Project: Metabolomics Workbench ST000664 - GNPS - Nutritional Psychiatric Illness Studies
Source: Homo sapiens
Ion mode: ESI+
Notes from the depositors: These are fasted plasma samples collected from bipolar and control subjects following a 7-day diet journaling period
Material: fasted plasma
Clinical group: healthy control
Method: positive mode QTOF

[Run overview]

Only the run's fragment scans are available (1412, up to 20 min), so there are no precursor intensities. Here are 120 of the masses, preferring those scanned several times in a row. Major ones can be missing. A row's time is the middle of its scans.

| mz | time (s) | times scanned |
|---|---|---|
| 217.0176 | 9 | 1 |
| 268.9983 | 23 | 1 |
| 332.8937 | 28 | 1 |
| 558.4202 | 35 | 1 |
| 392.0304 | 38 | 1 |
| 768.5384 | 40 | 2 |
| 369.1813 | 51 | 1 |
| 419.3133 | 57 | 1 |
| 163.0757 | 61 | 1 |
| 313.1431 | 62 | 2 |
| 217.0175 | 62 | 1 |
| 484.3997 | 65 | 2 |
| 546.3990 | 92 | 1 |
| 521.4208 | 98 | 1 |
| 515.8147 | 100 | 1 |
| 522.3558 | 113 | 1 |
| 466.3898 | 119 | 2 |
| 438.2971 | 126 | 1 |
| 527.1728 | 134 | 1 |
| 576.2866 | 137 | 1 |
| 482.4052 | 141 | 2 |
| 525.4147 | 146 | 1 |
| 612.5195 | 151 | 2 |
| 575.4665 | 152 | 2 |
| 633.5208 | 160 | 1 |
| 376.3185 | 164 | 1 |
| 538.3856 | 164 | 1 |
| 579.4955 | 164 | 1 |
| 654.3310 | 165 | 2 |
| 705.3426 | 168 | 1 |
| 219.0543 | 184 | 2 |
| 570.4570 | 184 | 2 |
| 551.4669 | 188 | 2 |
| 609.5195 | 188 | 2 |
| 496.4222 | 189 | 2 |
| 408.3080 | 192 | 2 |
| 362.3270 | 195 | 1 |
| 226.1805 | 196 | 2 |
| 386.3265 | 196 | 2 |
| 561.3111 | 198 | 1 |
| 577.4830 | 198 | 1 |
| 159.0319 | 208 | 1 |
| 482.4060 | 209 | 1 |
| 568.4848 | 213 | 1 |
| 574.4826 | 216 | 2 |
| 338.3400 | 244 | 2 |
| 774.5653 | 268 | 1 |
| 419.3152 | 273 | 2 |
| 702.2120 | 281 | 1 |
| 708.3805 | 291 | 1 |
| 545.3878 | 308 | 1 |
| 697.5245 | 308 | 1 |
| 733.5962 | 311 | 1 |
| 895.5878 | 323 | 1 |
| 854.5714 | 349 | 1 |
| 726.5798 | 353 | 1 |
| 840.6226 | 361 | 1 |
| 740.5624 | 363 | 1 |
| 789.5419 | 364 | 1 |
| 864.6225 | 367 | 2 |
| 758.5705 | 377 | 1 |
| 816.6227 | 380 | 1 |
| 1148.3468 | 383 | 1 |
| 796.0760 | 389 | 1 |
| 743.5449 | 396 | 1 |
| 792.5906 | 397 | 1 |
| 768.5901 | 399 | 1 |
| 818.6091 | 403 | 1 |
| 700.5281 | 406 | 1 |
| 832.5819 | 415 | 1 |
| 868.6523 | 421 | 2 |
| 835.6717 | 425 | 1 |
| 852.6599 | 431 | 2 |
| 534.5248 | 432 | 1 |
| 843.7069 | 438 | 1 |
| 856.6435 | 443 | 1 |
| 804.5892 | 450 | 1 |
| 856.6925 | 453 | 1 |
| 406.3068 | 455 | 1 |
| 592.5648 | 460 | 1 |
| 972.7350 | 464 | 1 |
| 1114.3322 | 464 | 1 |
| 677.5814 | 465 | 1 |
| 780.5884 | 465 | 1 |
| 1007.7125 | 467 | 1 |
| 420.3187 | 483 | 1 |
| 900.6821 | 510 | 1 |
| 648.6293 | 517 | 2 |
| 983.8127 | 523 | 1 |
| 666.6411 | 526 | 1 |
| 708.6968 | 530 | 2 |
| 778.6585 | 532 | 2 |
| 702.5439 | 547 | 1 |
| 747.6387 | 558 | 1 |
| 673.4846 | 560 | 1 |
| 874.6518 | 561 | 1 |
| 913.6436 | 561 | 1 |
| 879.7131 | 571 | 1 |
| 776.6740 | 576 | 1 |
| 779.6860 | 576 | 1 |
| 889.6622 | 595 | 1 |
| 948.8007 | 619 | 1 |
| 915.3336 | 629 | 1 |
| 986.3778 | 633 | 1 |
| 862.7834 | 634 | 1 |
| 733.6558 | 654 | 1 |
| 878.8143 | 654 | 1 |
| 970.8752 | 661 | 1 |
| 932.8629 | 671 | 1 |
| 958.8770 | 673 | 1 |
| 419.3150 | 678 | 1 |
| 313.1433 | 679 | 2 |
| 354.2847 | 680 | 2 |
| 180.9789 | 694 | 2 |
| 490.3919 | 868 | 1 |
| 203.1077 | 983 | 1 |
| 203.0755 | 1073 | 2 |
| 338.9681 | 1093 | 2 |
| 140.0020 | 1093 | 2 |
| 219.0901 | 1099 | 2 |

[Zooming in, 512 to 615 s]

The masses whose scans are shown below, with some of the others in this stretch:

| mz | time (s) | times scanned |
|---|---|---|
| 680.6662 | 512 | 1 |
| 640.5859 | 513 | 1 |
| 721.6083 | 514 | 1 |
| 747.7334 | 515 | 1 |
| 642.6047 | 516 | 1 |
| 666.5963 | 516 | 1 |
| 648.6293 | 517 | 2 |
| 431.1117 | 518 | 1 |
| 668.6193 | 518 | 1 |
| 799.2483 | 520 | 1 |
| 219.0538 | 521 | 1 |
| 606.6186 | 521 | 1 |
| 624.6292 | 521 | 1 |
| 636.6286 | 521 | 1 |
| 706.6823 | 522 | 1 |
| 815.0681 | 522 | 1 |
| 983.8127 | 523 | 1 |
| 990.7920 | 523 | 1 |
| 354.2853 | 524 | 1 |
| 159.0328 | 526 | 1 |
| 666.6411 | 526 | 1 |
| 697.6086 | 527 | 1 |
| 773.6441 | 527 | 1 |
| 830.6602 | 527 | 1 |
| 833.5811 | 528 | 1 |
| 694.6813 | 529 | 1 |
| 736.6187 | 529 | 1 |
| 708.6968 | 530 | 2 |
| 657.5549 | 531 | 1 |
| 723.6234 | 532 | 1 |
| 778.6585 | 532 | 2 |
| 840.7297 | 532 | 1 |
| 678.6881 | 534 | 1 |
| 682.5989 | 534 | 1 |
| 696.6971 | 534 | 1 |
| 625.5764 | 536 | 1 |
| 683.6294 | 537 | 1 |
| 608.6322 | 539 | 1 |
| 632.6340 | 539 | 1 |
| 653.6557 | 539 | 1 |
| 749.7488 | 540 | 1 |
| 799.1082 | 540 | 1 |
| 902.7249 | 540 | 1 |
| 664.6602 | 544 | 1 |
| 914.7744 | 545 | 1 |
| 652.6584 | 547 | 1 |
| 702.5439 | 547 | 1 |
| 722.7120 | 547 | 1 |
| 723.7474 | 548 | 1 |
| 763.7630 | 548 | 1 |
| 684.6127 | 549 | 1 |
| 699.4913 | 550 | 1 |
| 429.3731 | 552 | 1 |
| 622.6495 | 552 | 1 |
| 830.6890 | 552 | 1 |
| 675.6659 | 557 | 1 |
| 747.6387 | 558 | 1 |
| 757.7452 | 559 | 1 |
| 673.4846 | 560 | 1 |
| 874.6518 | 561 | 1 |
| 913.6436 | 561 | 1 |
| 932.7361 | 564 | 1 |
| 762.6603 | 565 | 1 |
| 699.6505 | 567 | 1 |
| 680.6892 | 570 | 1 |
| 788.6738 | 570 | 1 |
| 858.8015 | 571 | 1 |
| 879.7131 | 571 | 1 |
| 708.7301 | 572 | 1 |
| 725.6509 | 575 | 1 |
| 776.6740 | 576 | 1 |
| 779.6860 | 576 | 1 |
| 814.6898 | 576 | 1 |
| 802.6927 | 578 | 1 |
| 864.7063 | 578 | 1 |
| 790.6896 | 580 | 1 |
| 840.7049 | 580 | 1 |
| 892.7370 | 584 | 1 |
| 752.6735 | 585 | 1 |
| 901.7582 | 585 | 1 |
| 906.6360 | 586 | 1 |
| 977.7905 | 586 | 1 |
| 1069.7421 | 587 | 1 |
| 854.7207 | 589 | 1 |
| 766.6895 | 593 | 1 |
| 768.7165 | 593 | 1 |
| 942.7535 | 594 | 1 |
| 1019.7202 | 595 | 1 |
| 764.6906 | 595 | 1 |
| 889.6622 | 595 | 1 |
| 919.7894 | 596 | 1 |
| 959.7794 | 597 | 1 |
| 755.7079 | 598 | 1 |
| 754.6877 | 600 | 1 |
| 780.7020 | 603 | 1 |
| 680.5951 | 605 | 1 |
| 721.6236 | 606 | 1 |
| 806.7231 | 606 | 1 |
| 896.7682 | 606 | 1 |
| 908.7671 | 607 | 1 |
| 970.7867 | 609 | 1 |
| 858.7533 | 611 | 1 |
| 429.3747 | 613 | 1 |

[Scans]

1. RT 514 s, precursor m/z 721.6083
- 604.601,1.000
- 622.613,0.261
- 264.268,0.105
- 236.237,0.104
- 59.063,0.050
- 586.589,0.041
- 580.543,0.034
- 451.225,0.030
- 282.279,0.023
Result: Best ion formula, uncertain: C43H81N2O6+. Another ion of the same compound would help confirm this.
Peak formulas, by exact mass:
  622.613 = C40H80NO3+ loss of C3HNO3
  604.601 = C40H78NO2+
  586.589 = C40H76NO+
  264.268 = C18H34N+
  236.237 = C16H30N+

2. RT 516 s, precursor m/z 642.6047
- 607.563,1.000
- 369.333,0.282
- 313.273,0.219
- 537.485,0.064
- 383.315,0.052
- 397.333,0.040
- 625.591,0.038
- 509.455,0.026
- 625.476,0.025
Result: Lipid: DG 16:0_20:0 (C39H76O5, [M+NH4]+).
Peak formulas, by exact mass:
  607.563 = C39H75O4+ loss of H2O + NH3
  313.273 = C19H37O3+

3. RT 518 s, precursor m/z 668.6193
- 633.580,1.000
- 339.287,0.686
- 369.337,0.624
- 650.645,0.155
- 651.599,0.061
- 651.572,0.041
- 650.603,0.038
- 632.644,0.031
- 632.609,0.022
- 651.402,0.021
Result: Lipid: DG 18:1_20:0 (C41H78O5, [M+NH4]+).
Peak formulas, by exact mass:
  651.599 = C41H79O5+ loss of NH3
  633.580 = C41H77O4+ loss of H2O + NH3
  369.337 = C23H45O3+
  339.287 = C21H39O3+

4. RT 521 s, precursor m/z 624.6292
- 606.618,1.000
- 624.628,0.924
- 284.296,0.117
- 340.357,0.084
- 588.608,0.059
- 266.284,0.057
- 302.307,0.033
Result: [M+H]+ of Cer 40:0;O2, C40H81NO3; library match, given at the level the spectrum supports.
Peak formulas, by exact mass:
  624.628 = precursor
  606.618 = C40H80NO2+ loss of H2O
  588.608 = C40H78NO+ loss of 2 H2O
  340.357 = C22H46NO+
  302.307 = C18H40NO2+
  284.296 = C18H38NO+
  266.284 = C18H36N+

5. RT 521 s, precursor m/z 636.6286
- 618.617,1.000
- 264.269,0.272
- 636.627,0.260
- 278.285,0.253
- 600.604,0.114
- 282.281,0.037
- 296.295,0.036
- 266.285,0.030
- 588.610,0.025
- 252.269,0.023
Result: Likely formula C41H81NO3 ([M+H]+, ion C41H82NO3+). Class: Sphingolipids.
Peak formulas, by exact mass:
  636.627 = precursor
  618.617 = C41H80NO2+ loss of H2O
  600.604 = C41H78NO+ loss of 2 H2O
  278.285 = C19H36N+
  264.269 = C18H34N+

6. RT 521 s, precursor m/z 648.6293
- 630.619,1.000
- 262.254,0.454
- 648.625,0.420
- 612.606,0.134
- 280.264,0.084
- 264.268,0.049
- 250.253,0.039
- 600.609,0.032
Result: Likely formula C42H81NO3 ([M+H]+, ion C42H82NO3+).
Peak formulas, by exact mass:
  648.625 = precursor
  630.619 = C42H80NO2+ loss of H2O
  612.606 = C42H78NO+ loss of 2 H2O
  280.264 = C18H34NO+
  264.268 = C18H34N+
  262.254 = C18H32N+

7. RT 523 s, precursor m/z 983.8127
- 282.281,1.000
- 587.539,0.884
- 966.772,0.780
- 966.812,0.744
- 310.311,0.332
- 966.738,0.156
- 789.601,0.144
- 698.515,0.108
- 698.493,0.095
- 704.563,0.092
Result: Best ion formula, uncertain: C57H112N2O8P+. Class: Glycerophospholipids.
Peak formulas, by exact mass:
  704.563 = C39H79NO7P+
  698.515 = C39H73NO7P+
  310.311 = C20H40NO+
  282.281 = C18H36NO+

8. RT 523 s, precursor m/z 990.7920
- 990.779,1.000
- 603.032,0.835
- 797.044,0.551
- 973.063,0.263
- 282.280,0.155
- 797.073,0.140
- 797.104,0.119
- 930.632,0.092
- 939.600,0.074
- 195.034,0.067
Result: Best ion formula, uncertain: C59H109NO8P+. Another ion of the same compound would help confirm this.

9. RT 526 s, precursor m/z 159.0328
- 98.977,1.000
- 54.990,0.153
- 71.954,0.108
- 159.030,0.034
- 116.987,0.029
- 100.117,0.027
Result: Likely inorganic or metal-containing ion.

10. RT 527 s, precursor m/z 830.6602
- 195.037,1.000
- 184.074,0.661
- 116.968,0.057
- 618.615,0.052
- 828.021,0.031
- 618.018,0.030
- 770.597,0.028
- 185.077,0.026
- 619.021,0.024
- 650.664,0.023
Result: Lipid: PC 39:1 (C47H92NO8P, [M+H]+).
Peak formulas, by exact mass:
  184.074 = C5H15NO4P+

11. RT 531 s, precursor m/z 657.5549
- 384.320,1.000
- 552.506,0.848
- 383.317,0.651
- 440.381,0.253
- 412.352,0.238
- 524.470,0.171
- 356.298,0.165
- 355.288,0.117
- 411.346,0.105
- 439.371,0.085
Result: Best ion formula, uncertain: C41H78KO3+. Another ion of the same compound would help confirm this.

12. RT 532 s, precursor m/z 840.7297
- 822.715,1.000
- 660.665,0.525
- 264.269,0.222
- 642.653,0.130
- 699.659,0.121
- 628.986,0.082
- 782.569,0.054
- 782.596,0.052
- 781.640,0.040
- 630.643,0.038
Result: Likely formula C50H97NO8 ([M+H]+, ion C50H98NO8+). Class: Sphingolipids.
Peak formulas, by exact mass:
  822.715 = C50H96NO7+ loss of H2O
  660.665 = C44H86NO2+
  642.653 = C44H84NO+
  264.269 = C18H34N+

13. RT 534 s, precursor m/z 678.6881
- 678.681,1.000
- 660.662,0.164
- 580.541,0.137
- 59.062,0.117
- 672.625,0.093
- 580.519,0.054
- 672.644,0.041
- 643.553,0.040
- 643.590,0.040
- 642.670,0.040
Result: Likely inorganic or metal-containing ion. A better scan would help confirm this.

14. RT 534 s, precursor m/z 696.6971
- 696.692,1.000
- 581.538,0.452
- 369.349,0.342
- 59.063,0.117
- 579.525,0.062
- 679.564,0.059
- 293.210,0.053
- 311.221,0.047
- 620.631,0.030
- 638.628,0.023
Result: Likely inorganic or metal-containing ion. A better scan would help confirm this.

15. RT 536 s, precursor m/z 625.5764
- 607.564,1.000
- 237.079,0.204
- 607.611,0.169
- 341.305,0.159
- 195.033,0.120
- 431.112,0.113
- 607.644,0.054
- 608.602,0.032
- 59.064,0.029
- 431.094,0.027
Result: Best ion formula, uncertain: C39H77O5+.
Peak formulas, by exact mass:
  607.564 = C39H75O4+ loss of H2O
  341.305 = C21H41O3+

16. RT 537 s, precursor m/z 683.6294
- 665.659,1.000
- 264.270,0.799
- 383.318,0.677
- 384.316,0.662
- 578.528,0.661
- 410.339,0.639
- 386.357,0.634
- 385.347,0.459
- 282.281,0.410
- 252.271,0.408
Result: Best ion formula, uncertain: C41H83N2O5+. Another ion of the same compound would help confirm this.

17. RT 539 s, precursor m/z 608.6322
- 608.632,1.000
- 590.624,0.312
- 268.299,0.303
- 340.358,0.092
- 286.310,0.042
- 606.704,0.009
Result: Likely formula C40H81NO2 ([M+H]+, ion C40H82NO2+). Class: Fatty Acyls.
Peak formulas, by exact mass:
  608.632 = precursor
  590.624 = C40H80NO+ loss of H2O
  340.358 = C22H46NO+
  286.310 = C18H40NO+
  268.299 = C18H38N+

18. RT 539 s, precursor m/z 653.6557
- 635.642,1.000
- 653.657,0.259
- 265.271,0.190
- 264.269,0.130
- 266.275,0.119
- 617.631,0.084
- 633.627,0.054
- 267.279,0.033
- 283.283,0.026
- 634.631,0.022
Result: Best formula C41H84N2O3 as [M+H]+; not identified further.
Peak formulas, by exact mass:
  653.657 = precursor
  635.642 = C41H83N2O2+ loss of H2O
  617.631 = C41H81N2O+ loss of 2 H2O
  264.269 = C18H34N+

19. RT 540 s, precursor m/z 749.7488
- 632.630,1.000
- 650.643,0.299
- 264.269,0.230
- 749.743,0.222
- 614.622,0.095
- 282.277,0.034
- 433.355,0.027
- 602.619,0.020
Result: Lipid Cer 48:2;O2 (C48H93NO3, [M+NH4]+); chains and positions are not fixed.
Peak formulas, by exact mass:
  749.743 = precursor
  650.643 = C42H84NO3+ loss of C6H13N
  632.630 = C42H82NO2+
  264.269 = C18H34N+

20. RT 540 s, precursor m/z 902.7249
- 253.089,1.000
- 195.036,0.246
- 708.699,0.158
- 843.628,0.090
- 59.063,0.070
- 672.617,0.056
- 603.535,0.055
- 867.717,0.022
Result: Best ion formula, uncertain: C58H96NO6+. A better scan would help confirm this.
Peak formulas, by exact mass:
  708.699 = C49H90NO+
  672.617 = C40H82NO6+
  603.535 = C39H71O4+

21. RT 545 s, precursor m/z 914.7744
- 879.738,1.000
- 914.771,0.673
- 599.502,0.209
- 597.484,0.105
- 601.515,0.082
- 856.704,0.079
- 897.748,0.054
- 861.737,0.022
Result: Losses from the precursor: H2O + NH3 to 879.738. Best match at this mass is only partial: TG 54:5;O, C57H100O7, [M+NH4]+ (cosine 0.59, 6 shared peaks). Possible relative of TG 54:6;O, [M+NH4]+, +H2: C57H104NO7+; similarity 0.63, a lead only.

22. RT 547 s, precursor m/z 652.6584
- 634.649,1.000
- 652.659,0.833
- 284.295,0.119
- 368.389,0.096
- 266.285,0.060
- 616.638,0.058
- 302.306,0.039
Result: C42H85NO3, seen as [M+H]+: Cer 42:0;O2.
Peak formulas, by exact mass:
  652.659 = precursor
  634.649 = C42H84NO2+ loss of H2O
  616.638 = C42H82NO+ loss of 2 H2O
  368.389 = C24H50NO+
  302.306 = C18H40NO2+
  284.295 = C18H38NO+
  266.285 = C18H36N+

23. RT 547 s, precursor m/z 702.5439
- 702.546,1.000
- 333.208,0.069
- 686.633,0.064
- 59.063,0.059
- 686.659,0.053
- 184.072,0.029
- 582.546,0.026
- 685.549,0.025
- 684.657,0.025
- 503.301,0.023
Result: Best ion formula, uncertain: C39H77NO7P+.

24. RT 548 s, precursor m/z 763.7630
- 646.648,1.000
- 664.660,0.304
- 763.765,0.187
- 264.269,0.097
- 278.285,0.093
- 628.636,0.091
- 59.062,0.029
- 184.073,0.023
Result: Likely formula C49H95NO3 ([M+NH4]+, ion C49H99N2O3+).
Peak formulas, by exact mass:
  763.765 = precursor
  664.660 = C43H86NO3+ loss of C6H13N
  646.648 = C43H84NO2+
  278.285 = C19H36N+
  264.269 = C18H34N+

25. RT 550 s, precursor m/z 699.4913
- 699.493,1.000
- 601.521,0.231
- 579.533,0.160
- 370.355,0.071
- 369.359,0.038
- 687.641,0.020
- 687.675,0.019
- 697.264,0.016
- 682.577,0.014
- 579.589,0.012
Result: Probably PA 34:0, C37H73O8P, as [M+Na]+. A better scan would help confirm this.
Peak formulas, by exact mass:
  699.493 = precursor
  601.521 = C37H70NaO4+ loss of H3PO4
  579.533 = C35H72NaO4+

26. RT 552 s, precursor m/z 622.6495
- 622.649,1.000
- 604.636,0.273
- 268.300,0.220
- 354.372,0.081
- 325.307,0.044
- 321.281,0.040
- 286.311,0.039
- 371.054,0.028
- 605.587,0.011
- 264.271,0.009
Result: Likely formula C41H83NO2 ([M+H]+, ion C41H84NO2+).
Ranked candidates for C41H83NO2 [M+H]+:
  CCCCCCCCCCCCCCCCCCCCCCC(=O)NC(C)C(O)CCCCCCCCCCCCCCC (in silico) (0.18)
  something else (0.82)
Peak formulas, by exact mass:
  622.649 = precursor
  604.636 = C41H82NO+ loss of H2O
  354.372 = C23H48NO+
  286.311 = C18H40NO+
  268.300 = C18H38N+

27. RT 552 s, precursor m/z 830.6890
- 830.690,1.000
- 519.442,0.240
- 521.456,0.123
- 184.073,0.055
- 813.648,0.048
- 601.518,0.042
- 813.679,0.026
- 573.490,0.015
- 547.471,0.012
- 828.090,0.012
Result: Best ion formula, uncertain: C51H92NO7+.
Peak formulas, by exact mass:
  830.690 = precursor
  601.518 = C39H69O4+
  573.490 = C37H65O4+
  547.471 = C35H63O4+
  521.456 = C33H61O4+
  519.442 = C33H59O4+

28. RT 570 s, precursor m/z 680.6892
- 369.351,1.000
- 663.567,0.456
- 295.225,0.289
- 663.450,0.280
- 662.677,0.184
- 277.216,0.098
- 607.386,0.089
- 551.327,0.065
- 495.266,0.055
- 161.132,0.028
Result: Likely formula C44H89NO3 ([M+H]+, ion C44H90NO3+). Class: Sphingolipids.
Peak formulas, by exact mass:
  662.677 = C44H88NO2+ loss of H2O
  369.351 = C27H45+

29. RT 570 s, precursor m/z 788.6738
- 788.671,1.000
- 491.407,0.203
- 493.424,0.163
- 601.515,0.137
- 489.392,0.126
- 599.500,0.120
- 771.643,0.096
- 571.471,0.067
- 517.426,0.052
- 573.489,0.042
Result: Ion formula C49H90NO6+; adduct and structure open.
Peak formulas, by exact mass:
  788.671 = precursor
  599.500 = C39H67O4+
  573.489 = C37H65O4+
  571.471 = C37H63O4+
  517.426 = C33H57O4+
  493.424 = C31H57O4+
  491.407 = C31H55O4+
  489.392 = C31H53O4+

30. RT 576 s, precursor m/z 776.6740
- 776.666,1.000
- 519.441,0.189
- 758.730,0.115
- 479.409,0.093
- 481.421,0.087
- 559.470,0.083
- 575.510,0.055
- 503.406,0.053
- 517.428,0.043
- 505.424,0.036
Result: Formula only (level 4): ion C48H90NO6+; adduct uncertain.
Peak formulas, by exact mass:
  559.470 = C36H63O4+
  519.441 = C33H59O4+
  517.428 = C33H57O4+
  505.424 = C32H57O4+
  503.406 = C32H55O4+
  479.409 = C30H55O4+

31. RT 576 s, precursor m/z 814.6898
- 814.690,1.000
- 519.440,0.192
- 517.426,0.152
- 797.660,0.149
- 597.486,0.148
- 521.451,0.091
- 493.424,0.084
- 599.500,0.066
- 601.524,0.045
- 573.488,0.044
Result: Ion formula C51H92NO6+; adduct and structure open. Class: Glycerolipids.
Peak formulas, by exact mass:
  814.690 = precursor
  601.524 = C39H69O4+
  599.500 = C39H67O4+
  597.486 = C39H65O4+
  573.488 = C37H65O4+
  519.440 = C33H59O4+
  517.426 = C33H57O4+
  493.424 = C31H57O4+

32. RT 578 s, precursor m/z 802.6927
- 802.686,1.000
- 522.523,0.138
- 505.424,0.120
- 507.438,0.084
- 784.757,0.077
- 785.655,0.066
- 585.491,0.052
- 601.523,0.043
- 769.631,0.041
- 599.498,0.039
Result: Ion formula C50H92NO6+; adduct and structure open. Class: Glycerolipids.
Peak formulas, by exact mass:
  802.686 = precursor
  601.523 = C39H69O4+
  585.491 = C38H65O4+
  522.523 = C34H68NO2+
  507.438 = C32H59O4+
  505.424 = C32H57O4+

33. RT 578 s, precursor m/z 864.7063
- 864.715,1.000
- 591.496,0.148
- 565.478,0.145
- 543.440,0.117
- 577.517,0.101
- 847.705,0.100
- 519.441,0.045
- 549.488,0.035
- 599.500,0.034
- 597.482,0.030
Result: Ion formula C55H94NO6+; adduct and structure open. Class: Glycerolipids.
Peak formulas, by exact mass:
  864.715 = precursor
  599.500 = C39H67O4+
  591.496 = C37H67O5+
  577.517 = C37H69O4+
  549.488 = C35H65O4+
  543.440 = C35H59O4+
  519.441 = C33H59O4+

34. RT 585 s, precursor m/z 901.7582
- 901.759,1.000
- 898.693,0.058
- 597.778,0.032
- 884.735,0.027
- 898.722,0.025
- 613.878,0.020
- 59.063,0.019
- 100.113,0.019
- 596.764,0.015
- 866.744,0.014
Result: Best ion formula, uncertain: C55H101N2O7+. Another ion of the same compound would help confirm this.

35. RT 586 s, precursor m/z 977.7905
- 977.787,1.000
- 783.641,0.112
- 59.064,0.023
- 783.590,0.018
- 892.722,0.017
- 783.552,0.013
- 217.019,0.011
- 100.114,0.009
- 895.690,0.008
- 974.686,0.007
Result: Best ion formula, uncertain: C61H105N2O7+. Another ion of the same compound would help confirm this.
Peak formulas, by exact mass:
  977.787 = precursor
  892.722 = C60H94NO4+
  783.590 = C47H79N2O7+

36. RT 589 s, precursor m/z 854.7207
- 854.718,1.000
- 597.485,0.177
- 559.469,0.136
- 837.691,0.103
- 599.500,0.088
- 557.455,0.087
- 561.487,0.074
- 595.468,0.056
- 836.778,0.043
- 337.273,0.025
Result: [M+NH4]+ of TG 51:6, C54H92O6 (rule-based lipid annotation).
Peak formulas, by exact mass:
  854.718 = precursor
  837.691 = C54H93O6+ loss of NH3
  599.500 = C39H67O4+
  597.485 = C39H65O4+
  595.468 = C39H63O4+
  561.487 = C36H65O4+
  559.469 = C36H63O4+
  557.455 = C36H61O4+
  337.273 = C21H37O3+

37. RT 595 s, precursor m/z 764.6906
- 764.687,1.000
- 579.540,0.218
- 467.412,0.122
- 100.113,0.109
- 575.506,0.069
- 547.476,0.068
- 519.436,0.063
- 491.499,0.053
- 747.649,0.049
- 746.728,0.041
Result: By mass alone: 100.113 C6H14N+.

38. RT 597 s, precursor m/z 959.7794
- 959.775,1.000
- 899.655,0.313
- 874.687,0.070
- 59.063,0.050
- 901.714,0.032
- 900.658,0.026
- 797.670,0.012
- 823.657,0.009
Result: Best ion formula, uncertain: C61H103N2O6+. Another ion of the same compound would help confirm this.

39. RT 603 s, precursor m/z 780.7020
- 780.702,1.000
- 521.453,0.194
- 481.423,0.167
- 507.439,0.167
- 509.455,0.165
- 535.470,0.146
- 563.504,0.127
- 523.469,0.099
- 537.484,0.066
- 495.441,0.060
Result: Likely formula C48H90O6 ([M+NH4]+, ion C48H94NO6+). Class: Glycerolipids.
Peak formulas, by exact mass:
  780.702 = precursor
  563.504 = C36H67O4+
  535.470 = C34H63O4+
  523.469 = C33H63O4+
  521.453 = C33H61O4+
  509.455 = C32H61O4+
  507.439 = C32H59O4+
  495.441 = C31H59O4+
  481.423 = C30H57O4+

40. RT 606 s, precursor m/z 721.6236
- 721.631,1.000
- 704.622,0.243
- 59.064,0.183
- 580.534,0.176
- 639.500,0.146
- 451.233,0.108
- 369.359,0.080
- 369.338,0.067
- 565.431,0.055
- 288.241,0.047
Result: Best ion formula, uncertain: C47H81N2O3+. Another ion of the same compound would help confirm this.
Peak formulas, by exact mass:
  721.631 = precursor
  369.338 = C23H45O3+

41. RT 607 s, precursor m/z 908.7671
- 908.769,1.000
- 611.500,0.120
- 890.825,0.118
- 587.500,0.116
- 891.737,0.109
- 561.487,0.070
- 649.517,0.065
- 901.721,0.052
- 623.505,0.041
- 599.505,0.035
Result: Ion formula C58H102NO6+; adduct and structure open. Class: Glycerolipids.
Peak formulas, by exact mass:
  908.769 = precursor
  649.517 = C43H69O4+
  623.505 = C41H67O4+
  611.500 = C40H67O4+
  599.505 = C39H67O4+
  587.500 = C38H67O4+
  561.487 = C36H65O4+

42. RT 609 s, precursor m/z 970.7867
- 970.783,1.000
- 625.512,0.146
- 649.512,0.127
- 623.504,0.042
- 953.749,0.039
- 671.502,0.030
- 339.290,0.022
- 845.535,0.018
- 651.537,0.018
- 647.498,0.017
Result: Ion formula C63H104NO6+; adduct and structure open. Class: Glycerolipids.
Peak formulas, by exact mass:
  970.783 = precursor
  671.502 = C45H67O4+
  651.537 = C43H71O4+
  623.504 = C41H67O4+
  339.290 = C21H39O3+

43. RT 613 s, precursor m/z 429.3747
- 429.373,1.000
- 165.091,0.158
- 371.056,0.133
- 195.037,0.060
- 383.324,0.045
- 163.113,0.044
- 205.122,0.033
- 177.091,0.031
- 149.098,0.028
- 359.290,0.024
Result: Likely formula C29H48O2 ([M+H]+, ion C29H49O2+).

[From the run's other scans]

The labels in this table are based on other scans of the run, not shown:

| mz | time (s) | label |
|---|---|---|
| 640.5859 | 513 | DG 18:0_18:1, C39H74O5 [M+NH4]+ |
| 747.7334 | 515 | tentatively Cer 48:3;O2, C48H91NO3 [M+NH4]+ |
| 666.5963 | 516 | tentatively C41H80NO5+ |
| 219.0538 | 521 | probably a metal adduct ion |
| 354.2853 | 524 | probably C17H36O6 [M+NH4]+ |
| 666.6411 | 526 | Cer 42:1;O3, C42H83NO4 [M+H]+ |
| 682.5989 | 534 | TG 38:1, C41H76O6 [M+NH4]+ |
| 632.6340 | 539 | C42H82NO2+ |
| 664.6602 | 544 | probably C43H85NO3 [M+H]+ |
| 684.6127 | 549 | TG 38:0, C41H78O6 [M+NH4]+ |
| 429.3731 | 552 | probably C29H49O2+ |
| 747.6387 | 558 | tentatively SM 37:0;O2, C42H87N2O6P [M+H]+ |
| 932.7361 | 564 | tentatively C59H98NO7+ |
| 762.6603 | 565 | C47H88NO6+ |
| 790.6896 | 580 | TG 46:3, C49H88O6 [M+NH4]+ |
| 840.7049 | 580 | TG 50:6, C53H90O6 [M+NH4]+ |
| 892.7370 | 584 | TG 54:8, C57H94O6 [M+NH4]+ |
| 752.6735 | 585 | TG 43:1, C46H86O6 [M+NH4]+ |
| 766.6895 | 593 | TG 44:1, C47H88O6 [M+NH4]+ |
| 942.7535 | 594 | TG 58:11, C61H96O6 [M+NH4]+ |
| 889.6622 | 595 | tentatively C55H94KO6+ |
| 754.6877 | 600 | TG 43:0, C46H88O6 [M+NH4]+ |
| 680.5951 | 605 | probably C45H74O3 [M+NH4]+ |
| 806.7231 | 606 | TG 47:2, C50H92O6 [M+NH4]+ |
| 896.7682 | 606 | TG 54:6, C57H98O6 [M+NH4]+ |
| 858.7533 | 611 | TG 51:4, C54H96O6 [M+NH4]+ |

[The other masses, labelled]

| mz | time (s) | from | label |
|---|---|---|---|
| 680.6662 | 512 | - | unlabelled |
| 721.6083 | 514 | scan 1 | tentatively C43H81N2O6+ |
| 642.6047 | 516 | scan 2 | DG 16:0_20:0, C39H76O5 [M+NH4]+ |
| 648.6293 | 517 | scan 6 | probably C42H81NO3 [M+H]+ |
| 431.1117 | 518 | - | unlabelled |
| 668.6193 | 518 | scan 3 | DG 18:1_20:0, C41H78O5 [M+NH4]+ |
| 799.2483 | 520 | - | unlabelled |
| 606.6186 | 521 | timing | probably [M+H-H2O]+ of the molecule that gives 624.6292 (putatively Cer 40:0;O2) |
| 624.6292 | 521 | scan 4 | putatively Cer 40:0;O2, C40H81NO3 [M+H]+ |
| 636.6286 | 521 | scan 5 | probably C41H81NO3 [M+H]+ |
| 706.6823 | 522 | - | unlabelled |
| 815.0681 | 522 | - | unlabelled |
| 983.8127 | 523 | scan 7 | tentatively C57H112N2O8P+ |
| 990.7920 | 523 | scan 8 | tentatively C59H109NO8P+ |
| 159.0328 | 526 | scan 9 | probably an inorganic or metal-containing ion |
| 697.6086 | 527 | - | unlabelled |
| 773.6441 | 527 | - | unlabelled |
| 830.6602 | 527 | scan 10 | PC 39:1, C47H92NO8P [M+H]+ |
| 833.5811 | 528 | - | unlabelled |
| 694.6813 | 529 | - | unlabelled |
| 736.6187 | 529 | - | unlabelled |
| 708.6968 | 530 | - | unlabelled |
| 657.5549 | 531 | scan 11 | tentatively C41H78KO3+ |
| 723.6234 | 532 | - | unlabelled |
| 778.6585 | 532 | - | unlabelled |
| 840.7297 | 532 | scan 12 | probably C50H97NO8 [M+H]+ |
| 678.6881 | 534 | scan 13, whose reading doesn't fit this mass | unlabelled |
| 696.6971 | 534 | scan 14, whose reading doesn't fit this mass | unlabelled |
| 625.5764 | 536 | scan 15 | tentatively C39H77O5+ |
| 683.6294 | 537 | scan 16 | tentatively C41H83N2O5+ |
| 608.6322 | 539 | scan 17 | probably C40H81NO2 [M+H]+ |
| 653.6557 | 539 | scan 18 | probably C41H84N2O3 [M+H]+ |
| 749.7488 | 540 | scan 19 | Cer 48:2;O2, C48H93NO3 [M+NH4]+ |
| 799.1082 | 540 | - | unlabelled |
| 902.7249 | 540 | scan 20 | tentatively C58H96NO6+ |
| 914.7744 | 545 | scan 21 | unlabelled |
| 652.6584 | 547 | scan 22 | putatively Cer 42:0;O2, C42H85NO3 [M+H]+ |
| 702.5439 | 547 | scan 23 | tentatively C39H77NO7P+ |
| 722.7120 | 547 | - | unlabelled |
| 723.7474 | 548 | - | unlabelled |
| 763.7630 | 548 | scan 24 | probably C49H95NO3 [M+NH4]+ |
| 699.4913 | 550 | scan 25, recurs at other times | likely PA 34:0, C37H73O8P [M+Na]+ (perhaps background, or a peak's tail) |
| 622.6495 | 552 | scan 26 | probably C41H83NO2 [M+H]+ |
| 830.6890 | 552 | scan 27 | tentatively C51H92NO7+ |
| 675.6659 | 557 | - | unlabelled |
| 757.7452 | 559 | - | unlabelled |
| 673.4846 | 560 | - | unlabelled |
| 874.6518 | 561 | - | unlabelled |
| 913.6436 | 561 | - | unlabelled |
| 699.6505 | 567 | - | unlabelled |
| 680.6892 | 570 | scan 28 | probably C44H89NO3 [M+H]+ |
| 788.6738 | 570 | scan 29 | C49H90NO6+ |
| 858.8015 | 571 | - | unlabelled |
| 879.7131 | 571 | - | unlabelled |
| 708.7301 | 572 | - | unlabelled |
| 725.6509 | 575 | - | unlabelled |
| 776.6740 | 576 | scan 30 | C48H90NO6+ |
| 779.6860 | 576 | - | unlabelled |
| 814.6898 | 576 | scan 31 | C51H92NO6+ |
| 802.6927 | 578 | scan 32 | C50H92NO6+ |
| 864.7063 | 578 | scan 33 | C55H94NO6+ |
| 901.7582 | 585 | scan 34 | tentatively C55H101N2O7+ |
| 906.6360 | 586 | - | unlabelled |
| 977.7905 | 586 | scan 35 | tentatively C61H105N2O7+ |
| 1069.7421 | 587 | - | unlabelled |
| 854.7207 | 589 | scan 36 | TG 51:6, C54H92O6 [M+NH4]+ |
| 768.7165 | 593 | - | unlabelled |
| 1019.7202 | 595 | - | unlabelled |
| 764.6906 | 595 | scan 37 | unlabelled |
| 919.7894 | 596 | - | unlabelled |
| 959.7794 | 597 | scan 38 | tentatively C61H103N2O6+ |
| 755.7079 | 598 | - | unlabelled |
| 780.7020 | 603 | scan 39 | probably C48H90O6 [M+NH4]+ |
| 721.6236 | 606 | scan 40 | tentatively C47H81N2O3+ |
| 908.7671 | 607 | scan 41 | C58H102NO6+ |
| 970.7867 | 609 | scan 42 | C63H104NO6+ |
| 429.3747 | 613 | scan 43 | probably C29H48O2 [M+H]+ |

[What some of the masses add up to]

- At 521 s, 2 masses probably come from one molecule, putatively Cer 40:0;O2 (C40H81NO3): 624.6292 [M+H]+ and 606.6186 [M+H-H2O]+.